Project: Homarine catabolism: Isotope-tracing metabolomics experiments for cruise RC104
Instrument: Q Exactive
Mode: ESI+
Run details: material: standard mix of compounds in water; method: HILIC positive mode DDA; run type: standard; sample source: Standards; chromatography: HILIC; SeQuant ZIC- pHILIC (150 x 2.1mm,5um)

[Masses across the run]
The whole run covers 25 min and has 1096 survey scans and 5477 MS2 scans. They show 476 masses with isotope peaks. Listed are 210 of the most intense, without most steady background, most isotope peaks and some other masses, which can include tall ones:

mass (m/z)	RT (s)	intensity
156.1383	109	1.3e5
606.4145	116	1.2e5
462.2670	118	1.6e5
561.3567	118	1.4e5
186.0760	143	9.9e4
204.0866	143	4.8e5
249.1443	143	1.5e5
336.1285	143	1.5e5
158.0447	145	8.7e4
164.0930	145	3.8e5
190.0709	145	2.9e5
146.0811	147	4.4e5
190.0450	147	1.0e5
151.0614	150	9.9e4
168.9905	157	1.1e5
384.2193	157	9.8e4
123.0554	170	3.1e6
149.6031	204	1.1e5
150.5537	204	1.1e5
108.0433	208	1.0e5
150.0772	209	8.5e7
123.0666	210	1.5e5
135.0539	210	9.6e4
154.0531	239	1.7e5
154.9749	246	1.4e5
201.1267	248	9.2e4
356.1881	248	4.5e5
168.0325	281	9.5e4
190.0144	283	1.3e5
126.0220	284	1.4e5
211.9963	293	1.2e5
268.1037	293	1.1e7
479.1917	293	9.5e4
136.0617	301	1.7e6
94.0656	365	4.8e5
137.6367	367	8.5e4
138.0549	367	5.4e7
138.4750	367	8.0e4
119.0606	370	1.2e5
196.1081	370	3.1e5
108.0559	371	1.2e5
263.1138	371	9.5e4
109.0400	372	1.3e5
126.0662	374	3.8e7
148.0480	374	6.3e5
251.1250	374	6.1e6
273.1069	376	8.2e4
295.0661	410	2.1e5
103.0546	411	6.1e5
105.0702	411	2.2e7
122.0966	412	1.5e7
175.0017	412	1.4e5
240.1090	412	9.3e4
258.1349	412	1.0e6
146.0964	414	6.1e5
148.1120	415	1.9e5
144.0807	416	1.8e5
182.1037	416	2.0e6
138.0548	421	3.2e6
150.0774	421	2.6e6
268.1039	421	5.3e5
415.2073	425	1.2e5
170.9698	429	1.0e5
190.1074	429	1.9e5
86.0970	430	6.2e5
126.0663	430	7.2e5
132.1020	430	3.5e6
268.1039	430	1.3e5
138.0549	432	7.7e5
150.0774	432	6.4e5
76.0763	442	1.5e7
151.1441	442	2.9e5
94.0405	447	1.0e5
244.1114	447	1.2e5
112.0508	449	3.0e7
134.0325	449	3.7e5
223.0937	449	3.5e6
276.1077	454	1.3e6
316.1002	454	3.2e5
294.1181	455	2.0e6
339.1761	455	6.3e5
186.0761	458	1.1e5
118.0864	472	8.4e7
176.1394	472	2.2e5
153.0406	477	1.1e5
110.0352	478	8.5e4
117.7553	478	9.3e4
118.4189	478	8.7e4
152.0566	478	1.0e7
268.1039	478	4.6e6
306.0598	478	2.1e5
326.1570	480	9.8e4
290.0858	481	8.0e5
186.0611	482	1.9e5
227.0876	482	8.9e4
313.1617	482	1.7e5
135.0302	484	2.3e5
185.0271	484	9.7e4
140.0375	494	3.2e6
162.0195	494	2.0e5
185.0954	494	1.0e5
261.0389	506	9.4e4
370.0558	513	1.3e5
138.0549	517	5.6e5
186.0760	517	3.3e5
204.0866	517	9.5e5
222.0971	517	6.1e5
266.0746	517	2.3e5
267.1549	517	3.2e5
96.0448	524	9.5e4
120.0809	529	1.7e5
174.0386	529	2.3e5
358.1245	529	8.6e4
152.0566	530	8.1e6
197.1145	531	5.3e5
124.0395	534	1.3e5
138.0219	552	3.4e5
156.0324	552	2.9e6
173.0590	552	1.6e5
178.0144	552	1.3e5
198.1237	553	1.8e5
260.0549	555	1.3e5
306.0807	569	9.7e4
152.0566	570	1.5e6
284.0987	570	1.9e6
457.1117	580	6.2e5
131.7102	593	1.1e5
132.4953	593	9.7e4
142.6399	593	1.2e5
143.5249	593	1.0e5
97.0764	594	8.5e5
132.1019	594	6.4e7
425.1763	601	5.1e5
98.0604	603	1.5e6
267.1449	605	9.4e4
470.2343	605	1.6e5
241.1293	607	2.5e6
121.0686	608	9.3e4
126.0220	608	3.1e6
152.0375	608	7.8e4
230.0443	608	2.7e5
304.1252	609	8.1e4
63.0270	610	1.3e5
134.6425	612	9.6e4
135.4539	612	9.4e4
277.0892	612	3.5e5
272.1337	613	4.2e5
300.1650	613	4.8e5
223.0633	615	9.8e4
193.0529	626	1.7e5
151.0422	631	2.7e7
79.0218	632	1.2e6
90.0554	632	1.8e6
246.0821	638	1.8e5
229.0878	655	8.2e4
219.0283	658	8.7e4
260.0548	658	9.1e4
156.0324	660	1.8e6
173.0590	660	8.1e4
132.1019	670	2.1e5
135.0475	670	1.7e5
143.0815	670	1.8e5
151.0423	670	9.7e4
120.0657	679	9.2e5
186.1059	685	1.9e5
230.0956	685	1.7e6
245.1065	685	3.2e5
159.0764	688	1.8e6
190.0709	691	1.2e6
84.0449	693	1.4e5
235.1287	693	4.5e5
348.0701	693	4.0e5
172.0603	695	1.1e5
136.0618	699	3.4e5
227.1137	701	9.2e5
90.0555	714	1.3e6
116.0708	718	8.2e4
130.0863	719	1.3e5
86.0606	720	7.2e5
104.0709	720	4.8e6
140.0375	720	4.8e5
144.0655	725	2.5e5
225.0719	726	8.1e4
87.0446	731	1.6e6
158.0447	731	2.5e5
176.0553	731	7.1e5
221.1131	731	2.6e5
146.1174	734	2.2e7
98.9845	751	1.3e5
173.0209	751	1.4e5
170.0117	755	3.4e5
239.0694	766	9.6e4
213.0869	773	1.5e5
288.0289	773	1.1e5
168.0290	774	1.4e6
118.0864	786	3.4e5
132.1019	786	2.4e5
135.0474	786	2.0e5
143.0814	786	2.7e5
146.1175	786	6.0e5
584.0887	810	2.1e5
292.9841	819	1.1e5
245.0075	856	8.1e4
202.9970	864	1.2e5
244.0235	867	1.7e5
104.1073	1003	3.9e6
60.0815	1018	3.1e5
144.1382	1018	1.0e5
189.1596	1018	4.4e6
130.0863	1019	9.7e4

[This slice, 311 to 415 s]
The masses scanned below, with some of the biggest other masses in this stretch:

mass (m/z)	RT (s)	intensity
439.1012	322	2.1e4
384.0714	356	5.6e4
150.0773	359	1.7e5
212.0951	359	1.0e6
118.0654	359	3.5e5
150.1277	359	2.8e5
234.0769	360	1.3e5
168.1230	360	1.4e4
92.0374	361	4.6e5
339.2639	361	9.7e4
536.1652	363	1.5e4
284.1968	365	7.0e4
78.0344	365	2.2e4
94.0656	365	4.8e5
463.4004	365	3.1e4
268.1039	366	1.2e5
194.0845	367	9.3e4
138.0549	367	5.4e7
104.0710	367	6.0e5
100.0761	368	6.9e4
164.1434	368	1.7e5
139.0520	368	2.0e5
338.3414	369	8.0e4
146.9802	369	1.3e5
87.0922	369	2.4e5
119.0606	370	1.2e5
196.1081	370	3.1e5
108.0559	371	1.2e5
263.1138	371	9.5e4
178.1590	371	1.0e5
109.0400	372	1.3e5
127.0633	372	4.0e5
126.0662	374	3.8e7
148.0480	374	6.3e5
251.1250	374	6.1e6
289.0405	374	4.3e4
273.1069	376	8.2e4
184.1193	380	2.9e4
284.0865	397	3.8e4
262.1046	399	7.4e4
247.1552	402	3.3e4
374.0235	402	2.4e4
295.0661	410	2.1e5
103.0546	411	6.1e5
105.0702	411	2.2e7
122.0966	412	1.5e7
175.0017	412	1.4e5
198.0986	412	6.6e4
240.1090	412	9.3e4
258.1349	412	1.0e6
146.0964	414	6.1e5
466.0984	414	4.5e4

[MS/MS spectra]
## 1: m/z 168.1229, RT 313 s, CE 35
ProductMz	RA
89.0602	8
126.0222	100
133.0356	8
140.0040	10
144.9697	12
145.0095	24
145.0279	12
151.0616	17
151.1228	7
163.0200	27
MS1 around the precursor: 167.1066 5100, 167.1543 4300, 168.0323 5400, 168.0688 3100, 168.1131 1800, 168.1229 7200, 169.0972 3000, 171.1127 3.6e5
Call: Ion formula probably C6H18NO4+. This spectrum alone may not be enough to confirm it. Some main peaks are unassigned, so the spectrum may be mixed. The spectrum may be mixed.

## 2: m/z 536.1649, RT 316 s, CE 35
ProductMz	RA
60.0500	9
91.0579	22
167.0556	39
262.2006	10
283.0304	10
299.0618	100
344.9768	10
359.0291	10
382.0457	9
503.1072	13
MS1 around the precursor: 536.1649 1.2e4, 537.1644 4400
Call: Reads as siloxane background ion. (p = 0.95)

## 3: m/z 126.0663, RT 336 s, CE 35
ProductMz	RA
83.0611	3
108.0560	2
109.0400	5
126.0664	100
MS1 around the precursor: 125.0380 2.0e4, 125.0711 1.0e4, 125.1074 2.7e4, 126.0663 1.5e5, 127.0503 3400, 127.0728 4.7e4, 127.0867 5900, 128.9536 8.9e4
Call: Tentatively 5-methylcytosine, Cc1cnc(=O)[nH]c1N (C5H7N3O, [M+H]+). (p = 0.52). Likely class: Diazines.
Candidates for C5H7N3O [M+H]+, with the chance of each:
  52% 5-methylcytosine, Cc1cnc(=O)[nH]c1N
  4% 1-Methylcytosine, Cn1ccc(N)nc1=O
  44% something else
Peak assignments:
  83.0611 C4H7N2+
  108.0560 C5H6N3+
  109.0400 C5H5N2O+
  126.0664 C5H8N3O+ (precursor)

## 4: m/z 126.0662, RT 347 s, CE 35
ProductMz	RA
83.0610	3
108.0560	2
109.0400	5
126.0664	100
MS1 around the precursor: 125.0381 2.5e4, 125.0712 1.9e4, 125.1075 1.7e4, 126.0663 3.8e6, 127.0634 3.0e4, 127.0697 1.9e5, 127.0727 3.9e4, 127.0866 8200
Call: Tentatively 5-methylcytosine, Cc1cnc(=O)[nH]c1N (C5H7N3O, [M+H]+). (p = 0.52).
Candidates for C5H7N3O [M+H]+, with the chance of each:
  52% 5-methylcytosine, Cc1cnc(=O)[nH]c1N
  4% 1-Methylcytosine, Cn1ccc(N)nc1=O
  44% something else
Peak assignments:
  83.0610 C4H7N2+
  108.0560 C5H6N3+
  109.0400 C5H5N2O+
  126.0664 C5H8N3O+ (precursor)

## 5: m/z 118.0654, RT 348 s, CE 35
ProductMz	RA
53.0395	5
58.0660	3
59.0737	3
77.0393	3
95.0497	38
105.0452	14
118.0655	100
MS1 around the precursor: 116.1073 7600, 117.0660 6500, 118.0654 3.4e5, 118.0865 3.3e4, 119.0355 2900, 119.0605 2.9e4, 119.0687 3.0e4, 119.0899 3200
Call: Ion formula probably C8H8N+.

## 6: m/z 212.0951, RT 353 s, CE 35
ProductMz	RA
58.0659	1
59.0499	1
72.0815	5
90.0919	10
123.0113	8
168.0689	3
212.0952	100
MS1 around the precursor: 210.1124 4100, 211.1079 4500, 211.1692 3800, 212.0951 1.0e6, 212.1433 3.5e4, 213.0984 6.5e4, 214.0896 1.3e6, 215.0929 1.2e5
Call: Composition C7H18NO4S+; not identified further. (p = 1.00). Likely class: Organic sulfonic acids and derivatives.
Peak assignments:
  58.0659 C3H8N+
  59.0499 C3H7O+
  72.0815 C4H10N+
  90.0919 C4H12NO+
  123.0113 C3H7O3S+
  168.0689 C5H14NO3S+
  212.0952 C7H18NO4S+ (precursor)

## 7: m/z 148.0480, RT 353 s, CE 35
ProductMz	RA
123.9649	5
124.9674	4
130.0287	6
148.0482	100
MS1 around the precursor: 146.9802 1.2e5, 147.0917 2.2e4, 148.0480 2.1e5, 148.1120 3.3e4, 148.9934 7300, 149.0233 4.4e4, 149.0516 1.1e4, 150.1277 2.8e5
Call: This mass peaks at the same time as that of scan 3, and the two masses fit one molecule, C5H7N3O, as [M+H]+ there and [M+Na]+ here. That would make the ion C5H7N3NaO+.

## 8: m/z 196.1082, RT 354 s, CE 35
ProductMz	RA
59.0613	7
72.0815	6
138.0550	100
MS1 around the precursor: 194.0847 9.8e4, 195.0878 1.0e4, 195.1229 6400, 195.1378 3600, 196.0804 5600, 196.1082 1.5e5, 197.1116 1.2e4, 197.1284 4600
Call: Ion formula probably C9H14N3O2+. (p = 0.64).
Peak assignments:
  59.0613 C2H7N2+
  72.0815 C4H10N+
  138.0550 C7H8NO2+

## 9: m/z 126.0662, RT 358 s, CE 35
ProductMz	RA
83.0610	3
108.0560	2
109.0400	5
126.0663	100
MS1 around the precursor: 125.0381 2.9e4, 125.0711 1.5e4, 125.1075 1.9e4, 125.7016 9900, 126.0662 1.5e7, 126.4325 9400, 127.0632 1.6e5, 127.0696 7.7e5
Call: Tentatively 5-methylcytosine, Cc1cnc(=O)[nH]c1N (C5H7N3O, [M+H]+). (p = 0.52).
Candidates for C5H7N3O [M+H]+, with the chance of each:
  52% 5-methylcytosine, Cc1cnc(=O)[nH]c1N
  4% 1-Methylcytosine, Cn1ccc(N)nc1=O
  44% something else
Peak assignments:
  83.0610 C4H7N2+
  108.0560 C5H6N3+
  109.0400 C5H5N2O+
  126.0663 C5H8N3O+ (precursor)

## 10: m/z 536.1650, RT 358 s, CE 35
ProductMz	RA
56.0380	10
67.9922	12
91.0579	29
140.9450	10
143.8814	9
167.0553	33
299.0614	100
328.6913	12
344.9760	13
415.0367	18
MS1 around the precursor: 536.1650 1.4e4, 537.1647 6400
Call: Reads as siloxane background ion. (p = 0.95)

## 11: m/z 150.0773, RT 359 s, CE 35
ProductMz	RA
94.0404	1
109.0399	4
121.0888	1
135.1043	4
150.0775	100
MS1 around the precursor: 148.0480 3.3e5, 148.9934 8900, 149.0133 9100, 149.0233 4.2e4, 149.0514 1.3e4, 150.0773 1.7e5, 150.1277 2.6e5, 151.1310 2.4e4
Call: Ion formula probably C6H8N5+. The spectrum may be mixed.

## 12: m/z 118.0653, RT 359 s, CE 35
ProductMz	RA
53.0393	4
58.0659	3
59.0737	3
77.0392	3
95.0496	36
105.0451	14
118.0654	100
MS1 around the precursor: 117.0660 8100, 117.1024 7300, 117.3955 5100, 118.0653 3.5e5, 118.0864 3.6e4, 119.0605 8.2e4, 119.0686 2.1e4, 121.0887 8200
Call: Ion formula probably C8H8N+.

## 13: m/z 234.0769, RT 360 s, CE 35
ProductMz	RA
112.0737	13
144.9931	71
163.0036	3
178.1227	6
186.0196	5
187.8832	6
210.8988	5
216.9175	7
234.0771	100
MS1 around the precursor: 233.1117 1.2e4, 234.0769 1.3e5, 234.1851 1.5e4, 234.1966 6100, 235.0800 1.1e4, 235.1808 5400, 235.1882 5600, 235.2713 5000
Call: Tentatively C[N+](C)(CCO)CCCS(=O)(=O)[O-] (C7H17NO4S, [M+Na]+). (p = 0.54). Likely class: Organic sulfonic acids and derivatives.
Candidates for C7H17NO4S [M+Na]+, with the chance of each:
  54% C[N+](C)(CCO)CCCS(=O)(=O)[O-]
  46% something else
Peak assignments:
  112.0737 C4H11NNaO+
  144.9931 C3H6NaO3S+
  234.0771 C7H17NNaO4S+ (precursor)

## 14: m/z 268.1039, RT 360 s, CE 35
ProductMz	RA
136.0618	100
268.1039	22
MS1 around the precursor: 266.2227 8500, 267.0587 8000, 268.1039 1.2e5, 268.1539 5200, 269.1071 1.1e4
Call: [M+H]+ of C10H13N5O4; a weak lead is Adenosine, Nc1ncnc2c1ncn2C1OC(CO)C(O)C1O or something close to it. A better scan would help confirm this. (p = 0.60).
Candidates for C10H13N5O4 [M+H]+, with the chance of each:
  28% Adenosine, Nc1ncnc2c1ncn2C1OC(CO)C(O)C1O
  72% something else
Peak assignments:
  136.0618 C5H6N5+
  268.1039 C10H14N5O4+ (precursor)

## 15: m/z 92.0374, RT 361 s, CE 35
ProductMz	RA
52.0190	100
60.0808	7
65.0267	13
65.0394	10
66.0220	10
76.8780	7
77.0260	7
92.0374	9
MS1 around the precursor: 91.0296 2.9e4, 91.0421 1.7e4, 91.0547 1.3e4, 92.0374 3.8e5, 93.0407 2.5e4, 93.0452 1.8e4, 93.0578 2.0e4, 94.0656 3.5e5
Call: Losses from the precursor: HCN to 65.0267. No confident formula. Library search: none.

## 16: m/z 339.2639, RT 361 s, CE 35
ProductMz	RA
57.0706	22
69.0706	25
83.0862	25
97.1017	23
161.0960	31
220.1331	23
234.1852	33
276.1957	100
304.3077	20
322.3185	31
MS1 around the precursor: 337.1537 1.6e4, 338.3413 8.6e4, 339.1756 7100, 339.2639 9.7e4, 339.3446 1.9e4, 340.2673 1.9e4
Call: Fragments with one fitting formula: 97.1017 C7H13+. No confident formula. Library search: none.

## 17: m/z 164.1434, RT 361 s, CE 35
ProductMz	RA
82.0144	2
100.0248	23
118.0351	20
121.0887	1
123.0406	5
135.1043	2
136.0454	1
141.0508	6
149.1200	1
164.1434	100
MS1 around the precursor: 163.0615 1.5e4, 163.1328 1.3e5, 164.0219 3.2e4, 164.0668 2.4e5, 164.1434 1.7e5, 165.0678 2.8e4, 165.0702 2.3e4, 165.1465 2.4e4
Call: Ion formula probably C11H18N+. This spectrum alone may not be enough to confirm it. The spectrum may be mixed.

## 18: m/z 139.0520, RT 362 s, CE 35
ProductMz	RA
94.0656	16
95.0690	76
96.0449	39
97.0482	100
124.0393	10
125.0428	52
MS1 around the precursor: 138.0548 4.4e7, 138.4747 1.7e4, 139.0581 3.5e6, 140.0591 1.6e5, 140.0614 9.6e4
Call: Fragments with one fitting formula: 124.0393 C6H6NO2+, 96.0449 C5H6NO+. No confident formula. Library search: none. The spectrum may be mixed.

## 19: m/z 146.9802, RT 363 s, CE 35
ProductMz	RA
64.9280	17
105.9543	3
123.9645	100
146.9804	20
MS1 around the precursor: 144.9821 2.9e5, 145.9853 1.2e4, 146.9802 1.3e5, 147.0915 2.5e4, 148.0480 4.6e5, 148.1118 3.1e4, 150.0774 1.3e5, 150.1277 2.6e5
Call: Probably not a sample metabolite as such: magnesium adduct ion, MgC2H4N2O2Cl+. (p = 0.69)

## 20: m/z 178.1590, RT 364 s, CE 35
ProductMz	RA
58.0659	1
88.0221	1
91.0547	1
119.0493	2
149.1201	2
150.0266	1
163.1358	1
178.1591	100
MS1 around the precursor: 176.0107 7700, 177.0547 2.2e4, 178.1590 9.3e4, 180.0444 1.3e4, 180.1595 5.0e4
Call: Ion formula probably C12H20N+. (p = 0.67).
Candidates for C12H20N [M]+, with the chance of each:
  29% trimethyl-(4-propylphenyl)azanium, CCCc1ccc([N+](C)(C)C)cc1
  71% something else
Peak assignments:
  58.0659 C3H8N+
  91.0547 C7H7+
  149.1201 C10H15N+•
  163.1358 C11H17N+•
  178.1591 C12H20N+ (precursor)

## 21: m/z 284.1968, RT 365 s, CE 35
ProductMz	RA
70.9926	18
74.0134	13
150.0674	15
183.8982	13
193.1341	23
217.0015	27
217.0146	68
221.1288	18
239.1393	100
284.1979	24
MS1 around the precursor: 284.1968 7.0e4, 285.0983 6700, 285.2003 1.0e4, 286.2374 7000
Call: Ion formula probably C14H26N3O3+. A better scan would help confirm this.

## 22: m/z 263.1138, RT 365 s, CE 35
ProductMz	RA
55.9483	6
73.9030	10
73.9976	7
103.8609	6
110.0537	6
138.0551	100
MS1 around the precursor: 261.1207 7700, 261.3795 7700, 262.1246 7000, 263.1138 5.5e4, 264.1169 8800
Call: Fragments with one fitting formula: 138.0551 C7H8NO2+. Formula candidates: C12H15N4O3+ 0.44. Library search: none.

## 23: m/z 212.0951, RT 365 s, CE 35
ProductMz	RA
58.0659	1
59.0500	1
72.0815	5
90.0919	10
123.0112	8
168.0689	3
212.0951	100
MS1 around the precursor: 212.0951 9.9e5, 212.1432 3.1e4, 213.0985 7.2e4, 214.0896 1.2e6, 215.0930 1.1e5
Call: Composition C7H18NO4S+; not identified further. (p = 1.00). Likely class: Organic sulfonic acids and derivatives.
Peak assignments:
  58.0659 C3H8N+
  59.0500 C3H7O+
  72.0815 C4H10N+
  90.0919 C4H12NO+
  123.0112 C3H7O3S+
  168.0689 C5H14NO3S+
  212.0951 C7H18NO4S+ (precursor)

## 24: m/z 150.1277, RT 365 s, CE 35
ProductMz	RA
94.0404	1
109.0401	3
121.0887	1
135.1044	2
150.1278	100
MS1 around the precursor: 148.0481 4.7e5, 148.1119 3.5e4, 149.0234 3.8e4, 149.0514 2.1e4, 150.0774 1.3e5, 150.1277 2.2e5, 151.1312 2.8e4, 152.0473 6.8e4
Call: Composition C10H16N+; not identified further.

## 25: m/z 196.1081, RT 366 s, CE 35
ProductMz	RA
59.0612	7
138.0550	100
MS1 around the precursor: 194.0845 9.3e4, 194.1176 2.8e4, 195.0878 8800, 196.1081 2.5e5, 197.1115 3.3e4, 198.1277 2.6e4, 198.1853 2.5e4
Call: Ion formula probably C9H14N3O2+. (p = 0.64).
Peak assignments:
  59.0612 C2H7N2+
  138.0550 C7H8NO2+

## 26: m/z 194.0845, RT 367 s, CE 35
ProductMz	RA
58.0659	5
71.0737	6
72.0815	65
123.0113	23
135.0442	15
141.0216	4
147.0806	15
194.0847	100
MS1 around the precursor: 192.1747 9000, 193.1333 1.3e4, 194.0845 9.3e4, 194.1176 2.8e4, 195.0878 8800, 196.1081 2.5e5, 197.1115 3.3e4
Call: Ion formula probably C7H16NO3S+. (p = 0.77).
Peak assignments:
  58.0659 C3H8N+
  72.0815 C4H10N+
  123.0113 C3H7O3S+
  194.0847 C7H16NO3S+ (precursor)

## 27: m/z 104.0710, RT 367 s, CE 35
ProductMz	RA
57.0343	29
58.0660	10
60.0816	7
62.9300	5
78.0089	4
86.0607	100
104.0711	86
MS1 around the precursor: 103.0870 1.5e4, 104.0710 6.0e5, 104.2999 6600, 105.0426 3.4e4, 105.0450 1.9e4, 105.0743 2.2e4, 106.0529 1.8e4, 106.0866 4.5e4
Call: Likely 3-aminoisobutanoic acid, CC(CN)C(=O)O (C4H9NO2, [M+H]+). (p = 0.80).
Candidates for C4H9NO2 [M+H]+, with the chance of each:
  80% 3-aminoisobutanoic acid, CC(CN)C(=O)O
  20% something else
Peak assignments:
  57.0343 C3H5O+
  58.0660 C3H8N+
  60.0816 C3H10N+
  86.0607 C4H8NO+
  104.0711 C4H10NO2+ (precursor)

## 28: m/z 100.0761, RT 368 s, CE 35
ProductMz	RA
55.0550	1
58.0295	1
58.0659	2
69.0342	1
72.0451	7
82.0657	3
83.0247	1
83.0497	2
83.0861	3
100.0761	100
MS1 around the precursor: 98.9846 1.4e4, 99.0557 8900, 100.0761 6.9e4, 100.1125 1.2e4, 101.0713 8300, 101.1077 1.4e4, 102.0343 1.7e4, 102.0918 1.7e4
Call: C5H10NO+; most likely C5H9NO as [M+H]+. No structure assigned. (p = 0.88).
Candidates for C5H9NO [M+H]+, with the chance of each:
  17% Butyl isocyanate, CCCCN=C=O
  7% 4-ethylazetidin-2-one, CCC1CC(=O)N1
  76% something else
Peak assignments:
  55.0550 C4H7+
  58.0295 C2H4NO+
  58.0659 C3H8N+
  69.0342 C4H5O+
  72.0451 C3H6NO+
  82.0657 C5H8N+
  83.0497 C5H7O+
  100.0761 C5H10NO+ (precursor)

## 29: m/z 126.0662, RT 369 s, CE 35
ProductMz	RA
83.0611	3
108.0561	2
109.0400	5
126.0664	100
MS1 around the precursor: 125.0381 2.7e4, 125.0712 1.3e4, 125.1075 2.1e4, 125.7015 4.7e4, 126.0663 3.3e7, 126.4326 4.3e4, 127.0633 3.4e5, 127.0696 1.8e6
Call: Tentatively 5-methylcytosine, Cc1cnc(=O)[nH]c1N (C5H7N3O, [M+H]+). (p = 0.52). Likely class: Diazines.
Candidates for C5H7N3O [M+H]+, with the chance of each:
  52% 5-methylcytosine, Cc1cnc(=O)[nH]c1N
  4% 1-Methylcytosine, Cn1ccc(N)nc1=O
  44% something else
Peak assignments:
  83.0611 C4H7N2+
  108.0561 C5H6N3+
  109.0400 C5H5N2O+
  126.0664 C5H8N3O+ (precursor)

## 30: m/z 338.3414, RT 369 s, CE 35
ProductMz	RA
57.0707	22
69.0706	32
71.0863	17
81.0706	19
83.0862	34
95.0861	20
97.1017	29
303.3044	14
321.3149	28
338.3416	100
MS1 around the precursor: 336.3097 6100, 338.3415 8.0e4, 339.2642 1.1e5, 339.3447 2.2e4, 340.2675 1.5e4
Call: C22H44NO+; most likely C22H43NO as [M+H]+. No structure assigned. (p = 0.94).
Peak assignments:
  57.0707 C4H9+
  69.0706 C5H9+
  71.0863 C5H11+
  81.0706 C6H9+
  83.0862 C6H11+
  95.0861 C7H11+
  97.1017 C7H13+
  303.3044 C22H39+
  338.3416 C22H44NO+ (precursor)

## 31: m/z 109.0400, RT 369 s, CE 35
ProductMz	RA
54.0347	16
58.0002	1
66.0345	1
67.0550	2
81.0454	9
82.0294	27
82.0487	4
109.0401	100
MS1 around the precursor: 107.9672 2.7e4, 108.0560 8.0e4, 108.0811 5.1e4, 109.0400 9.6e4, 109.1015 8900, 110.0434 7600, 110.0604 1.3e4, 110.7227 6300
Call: This mass peaks at the same time as that of scan 3, and together they fit one molecule, C5H7N3O, as [M+H]+ there and [M+H-NH3]+ here. The ion is then C5H5N2O+.
Peak assignments:
  54.0347 C3H4N+
  66.0345 C4H4N+
  81.0454 C4H5N2+
  82.0294 C4H4NO+
  109.0401 C5H5N2O+ (precursor)

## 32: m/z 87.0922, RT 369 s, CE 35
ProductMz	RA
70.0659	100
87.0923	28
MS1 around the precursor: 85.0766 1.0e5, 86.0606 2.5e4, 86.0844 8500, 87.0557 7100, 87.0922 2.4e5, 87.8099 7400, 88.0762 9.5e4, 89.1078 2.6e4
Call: C4H11N2+; most likely C4H10N2 as [M+H]+. No structure assigned. (p = 0.85).
Candidates for C4H10N2 [M+H]+, with the chance of each:
  11% 2-methylprop-1-ene-1,1-diamine, CC(C)=C(N)N
  4% 1-imino-2-methylpropan-2-amine, CC(C)(N)C=N
  4% but-3-ene-1,1-diamine, C=CCC(N)N
  4% 2-(methylideneamino)propan-2-amine, C=NC(C)(C)N
  3% pyrrolidin-3-amine, NC1CCNC1
  74% something else
Peak assignments:
  70.0659 C4H8N+
  87.0923 C4H11N2+ (precursor)

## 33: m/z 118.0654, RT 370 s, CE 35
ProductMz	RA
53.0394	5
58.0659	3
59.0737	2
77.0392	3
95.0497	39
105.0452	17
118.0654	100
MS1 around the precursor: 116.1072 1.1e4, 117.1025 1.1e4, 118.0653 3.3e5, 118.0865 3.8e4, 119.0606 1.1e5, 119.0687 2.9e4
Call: Ion formula probably C8H8N+.

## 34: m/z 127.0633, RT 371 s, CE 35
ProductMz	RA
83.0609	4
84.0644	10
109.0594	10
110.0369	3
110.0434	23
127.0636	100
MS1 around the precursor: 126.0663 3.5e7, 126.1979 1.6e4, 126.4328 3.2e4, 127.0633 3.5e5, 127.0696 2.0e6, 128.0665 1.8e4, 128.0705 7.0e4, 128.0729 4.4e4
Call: Fragments with one fitting formula: 83.0609 C4H7N2+. No confident formula. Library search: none. The spectrum may be mixed.

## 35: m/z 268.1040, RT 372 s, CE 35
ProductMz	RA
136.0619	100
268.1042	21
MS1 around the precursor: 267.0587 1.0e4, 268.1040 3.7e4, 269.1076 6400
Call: [M+H]+ of C10H13N5O4; probably Adenosine, Nc1ncnc2c1ncn2C1OC(CO)C(O)C1O or a near isomer. (p = 0.81).
Candidates for C10H13N5O4 [M+H]+, with the chance of each:
  39% Adenosine, Nc1ncnc2c1ncn2C1OC(CO)C(O)C1O
  61% something else
Peak assignments:
  136.0619 C5H6N5+
  268.1042 C10H14N5O4+ (precursor)

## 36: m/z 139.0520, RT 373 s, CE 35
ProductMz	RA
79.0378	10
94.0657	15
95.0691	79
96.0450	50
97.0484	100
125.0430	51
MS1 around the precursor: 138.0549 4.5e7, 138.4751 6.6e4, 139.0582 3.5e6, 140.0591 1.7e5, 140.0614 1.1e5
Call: Fragments with one fitting formula: 96.0450 C5H6NO+. No confident formula. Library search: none. The spectrum may be mixed.

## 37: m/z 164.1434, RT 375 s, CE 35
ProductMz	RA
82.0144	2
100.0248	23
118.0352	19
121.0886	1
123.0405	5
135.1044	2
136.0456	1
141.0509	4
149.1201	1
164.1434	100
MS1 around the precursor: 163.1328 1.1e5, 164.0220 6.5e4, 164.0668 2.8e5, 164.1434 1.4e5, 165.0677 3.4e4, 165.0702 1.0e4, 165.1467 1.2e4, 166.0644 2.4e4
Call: Ion formula probably C11H18N+. This spectrum alone may not be enough to confirm it. The spectrum may be mixed.

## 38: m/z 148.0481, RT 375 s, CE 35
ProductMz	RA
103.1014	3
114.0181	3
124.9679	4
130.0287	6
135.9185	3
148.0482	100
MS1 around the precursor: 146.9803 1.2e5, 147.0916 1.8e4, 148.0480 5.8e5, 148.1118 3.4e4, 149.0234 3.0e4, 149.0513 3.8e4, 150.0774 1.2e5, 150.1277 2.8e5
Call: This mass peaks at the same time as that of scan 3, and together they fit one molecule, C5H7N3O, as [M+H]+ there and [M+Na]+ here. That would make the ion C5H7N3NaO+.

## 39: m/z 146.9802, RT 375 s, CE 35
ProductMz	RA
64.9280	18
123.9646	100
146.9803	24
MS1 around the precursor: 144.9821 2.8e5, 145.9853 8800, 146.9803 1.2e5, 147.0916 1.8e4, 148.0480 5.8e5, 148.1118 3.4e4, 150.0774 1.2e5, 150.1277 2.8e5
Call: Probably not a sample metabolite as such: magnesium adduct ion, MgC2H4N2O2Cl+. (p = 0.69)

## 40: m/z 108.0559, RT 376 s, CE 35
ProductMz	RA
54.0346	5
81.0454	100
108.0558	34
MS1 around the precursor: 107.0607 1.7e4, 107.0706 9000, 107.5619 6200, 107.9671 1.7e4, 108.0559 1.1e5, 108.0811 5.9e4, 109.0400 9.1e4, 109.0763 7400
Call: This mass peaks at the same time as that of scan 3, which has this ion among its fragments, so it may be a piece formed before the scan. From this scan alone: C5H6N3+; most likely C5H5N3 as [M+H]+. No structure assigned. (p = 0.76).
Peak assignments:
  54.0346 C3H4N+
  81.0454 C4H5N2+
  108.0558 C5H6N3+ (precursor)

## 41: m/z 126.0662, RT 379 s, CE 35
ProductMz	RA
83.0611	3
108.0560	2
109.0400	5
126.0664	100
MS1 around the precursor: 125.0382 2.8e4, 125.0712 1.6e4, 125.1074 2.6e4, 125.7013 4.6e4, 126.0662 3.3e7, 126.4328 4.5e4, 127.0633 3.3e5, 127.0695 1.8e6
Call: Tentatively 5-methylcytosine, Cc1cnc(=O)[nH]c1N (C5H7N3O, [M+H]+). (p = 0.52). Likely class: Diazines.
Candidates for C5H7N3O [M+H]+, with the chance of each:
  52% 5-methylcytosine, Cc1cnc(=O)[nH]c1N
  4% 1-Methylcytosine, Cn1ccc(N)nc1=O
  44% something else
Peak assignments:
  83.0611 C4H7N2+
  108.0560 C5H6N3+
  109.0400 C5H5N2O+
  126.0664 C5H8N3O+ (precursor)

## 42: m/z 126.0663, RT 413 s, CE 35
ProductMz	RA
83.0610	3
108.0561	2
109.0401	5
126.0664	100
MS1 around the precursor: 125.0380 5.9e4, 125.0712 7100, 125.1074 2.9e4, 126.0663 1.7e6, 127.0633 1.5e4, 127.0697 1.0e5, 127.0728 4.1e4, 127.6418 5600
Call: Tentatively 5-methylcytosine, Cc1cnc(=O)[nH]c1N (C5H7N3O, [M+H]+). (p = 0.52).
Candidates for C5H7N3O [M+H]+, with the chance of each:
  52% 5-methylcytosine, Cc1cnc(=O)[nH]c1N
  4% 1-Methylcytosine, Cn1ccc(N)nc1=O
  44% something else
Peak assignments:
  83.0610 C4H7N2+
  108.0561 C5H6N3+
  109.0401 C5H5N2O+
  126.0664 C5H8N3O+ (precursor)

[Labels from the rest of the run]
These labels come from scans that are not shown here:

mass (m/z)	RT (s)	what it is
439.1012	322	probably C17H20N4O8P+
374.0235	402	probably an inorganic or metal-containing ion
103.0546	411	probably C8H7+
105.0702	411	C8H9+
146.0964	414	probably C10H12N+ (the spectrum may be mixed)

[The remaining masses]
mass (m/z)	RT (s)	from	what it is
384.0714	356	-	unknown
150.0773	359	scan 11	tentatively C6H8N5+ (the spectrum may be mixed)
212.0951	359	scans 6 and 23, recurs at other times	C7H18NO4S+ (perhaps background, or a peak's tail)
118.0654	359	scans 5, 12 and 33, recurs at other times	tentatively C8H8N+ (perhaps background, or a peak's tail)
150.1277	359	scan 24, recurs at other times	probably C10H16N+ (perhaps background, or a peak's tail)
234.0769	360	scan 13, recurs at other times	tentatively C[N+](C)(CCO)CCCS(=O)(=O)[O-], C7H17NO4S [M+Na]+, usually a lab contaminant (perhaps background, or a peak's tail)
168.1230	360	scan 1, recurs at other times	tentatively C6H18NO4+ (the spectrum may be mixed) (perhaps background, or a peak's tail)
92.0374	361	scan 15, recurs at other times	unknown (perhaps background, or a peak's tail)
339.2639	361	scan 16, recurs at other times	unknown (perhaps background, or a peak's tail)
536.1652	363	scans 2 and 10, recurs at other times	probably a siloxane background ion (perhaps background, or a peak's tail)
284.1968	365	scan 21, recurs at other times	tentatively C14H26N3O3+ (perhaps background, or a peak's tail)
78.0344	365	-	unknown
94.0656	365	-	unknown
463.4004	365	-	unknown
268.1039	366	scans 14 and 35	likely Adenosine or an isomer, C10H13N5O4 [M+H]+
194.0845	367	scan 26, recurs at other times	tentatively C7H16NO3S+ (perhaps background, or a peak's tail)
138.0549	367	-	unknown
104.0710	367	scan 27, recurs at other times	likely 3-aminoisobutanoic acid, C4H9NO2 [M+H]+ (perhaps background, or a peak's tail)
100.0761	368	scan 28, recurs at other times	probably C5H9NO [M+H]+ (perhaps background, or a peak's tail)
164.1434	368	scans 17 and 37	tentatively C11H18N+ (the spectrum may be mixed)
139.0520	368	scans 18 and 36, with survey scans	probably an isotope peak of 138.0549
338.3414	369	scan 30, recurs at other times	probably C22H43NO [M+H]+ (perhaps background, or a peak's tail)
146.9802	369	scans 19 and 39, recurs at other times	probably a magnesium adduct ion (perhaps background, or a peak's tail)
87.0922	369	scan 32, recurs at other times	probably C4H10N2 [M+H]+ (perhaps background, or a peak's tail)
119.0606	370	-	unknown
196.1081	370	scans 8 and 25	tentatively C9H14N3O2+
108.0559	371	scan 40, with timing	C5H6N3+, probably an in-source fragment of the molecule that gives 126.0662 (tentatively 5-methylcytosine)
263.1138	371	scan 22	unknown
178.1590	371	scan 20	tentatively C12H20N+
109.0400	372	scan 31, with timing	probably [M+H-NH3]+ of the molecule that gives 126.0662 (tentatively 5-methylcytosine)
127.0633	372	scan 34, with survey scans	probably an isotope peak of 126.0662
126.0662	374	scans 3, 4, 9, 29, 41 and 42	tentatively 5-methylcytosine, C5H7N3O [M+H]+
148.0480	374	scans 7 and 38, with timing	probably [M+Na]+ of the molecule that gives 126.0662 (tentatively 5-methylcytosine)
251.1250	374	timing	probably [2M+H]+ of the molecule that gives 126.0662 (tentatively 5-methylcytosine)
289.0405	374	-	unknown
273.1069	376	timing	probably [2M+Na]+ of the molecule that gives 126.0662 (tentatively 5-methylcytosine)
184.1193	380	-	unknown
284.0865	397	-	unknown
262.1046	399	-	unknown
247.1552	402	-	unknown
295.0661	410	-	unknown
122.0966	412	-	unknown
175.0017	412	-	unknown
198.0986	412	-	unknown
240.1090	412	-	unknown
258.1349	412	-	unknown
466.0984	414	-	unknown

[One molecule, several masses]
- At 374 s, 6 masses probably come from one molecule, tentatively 5-methylcytosine (C5H7N3O): 126.0662 [M+H]+, 148.0480 [M+Na]+, 251.1250 [2M+H]+, 273.1069 [2M+Na]+, 109.0400 [M+H-NH3]+ and 108.0559 fragment.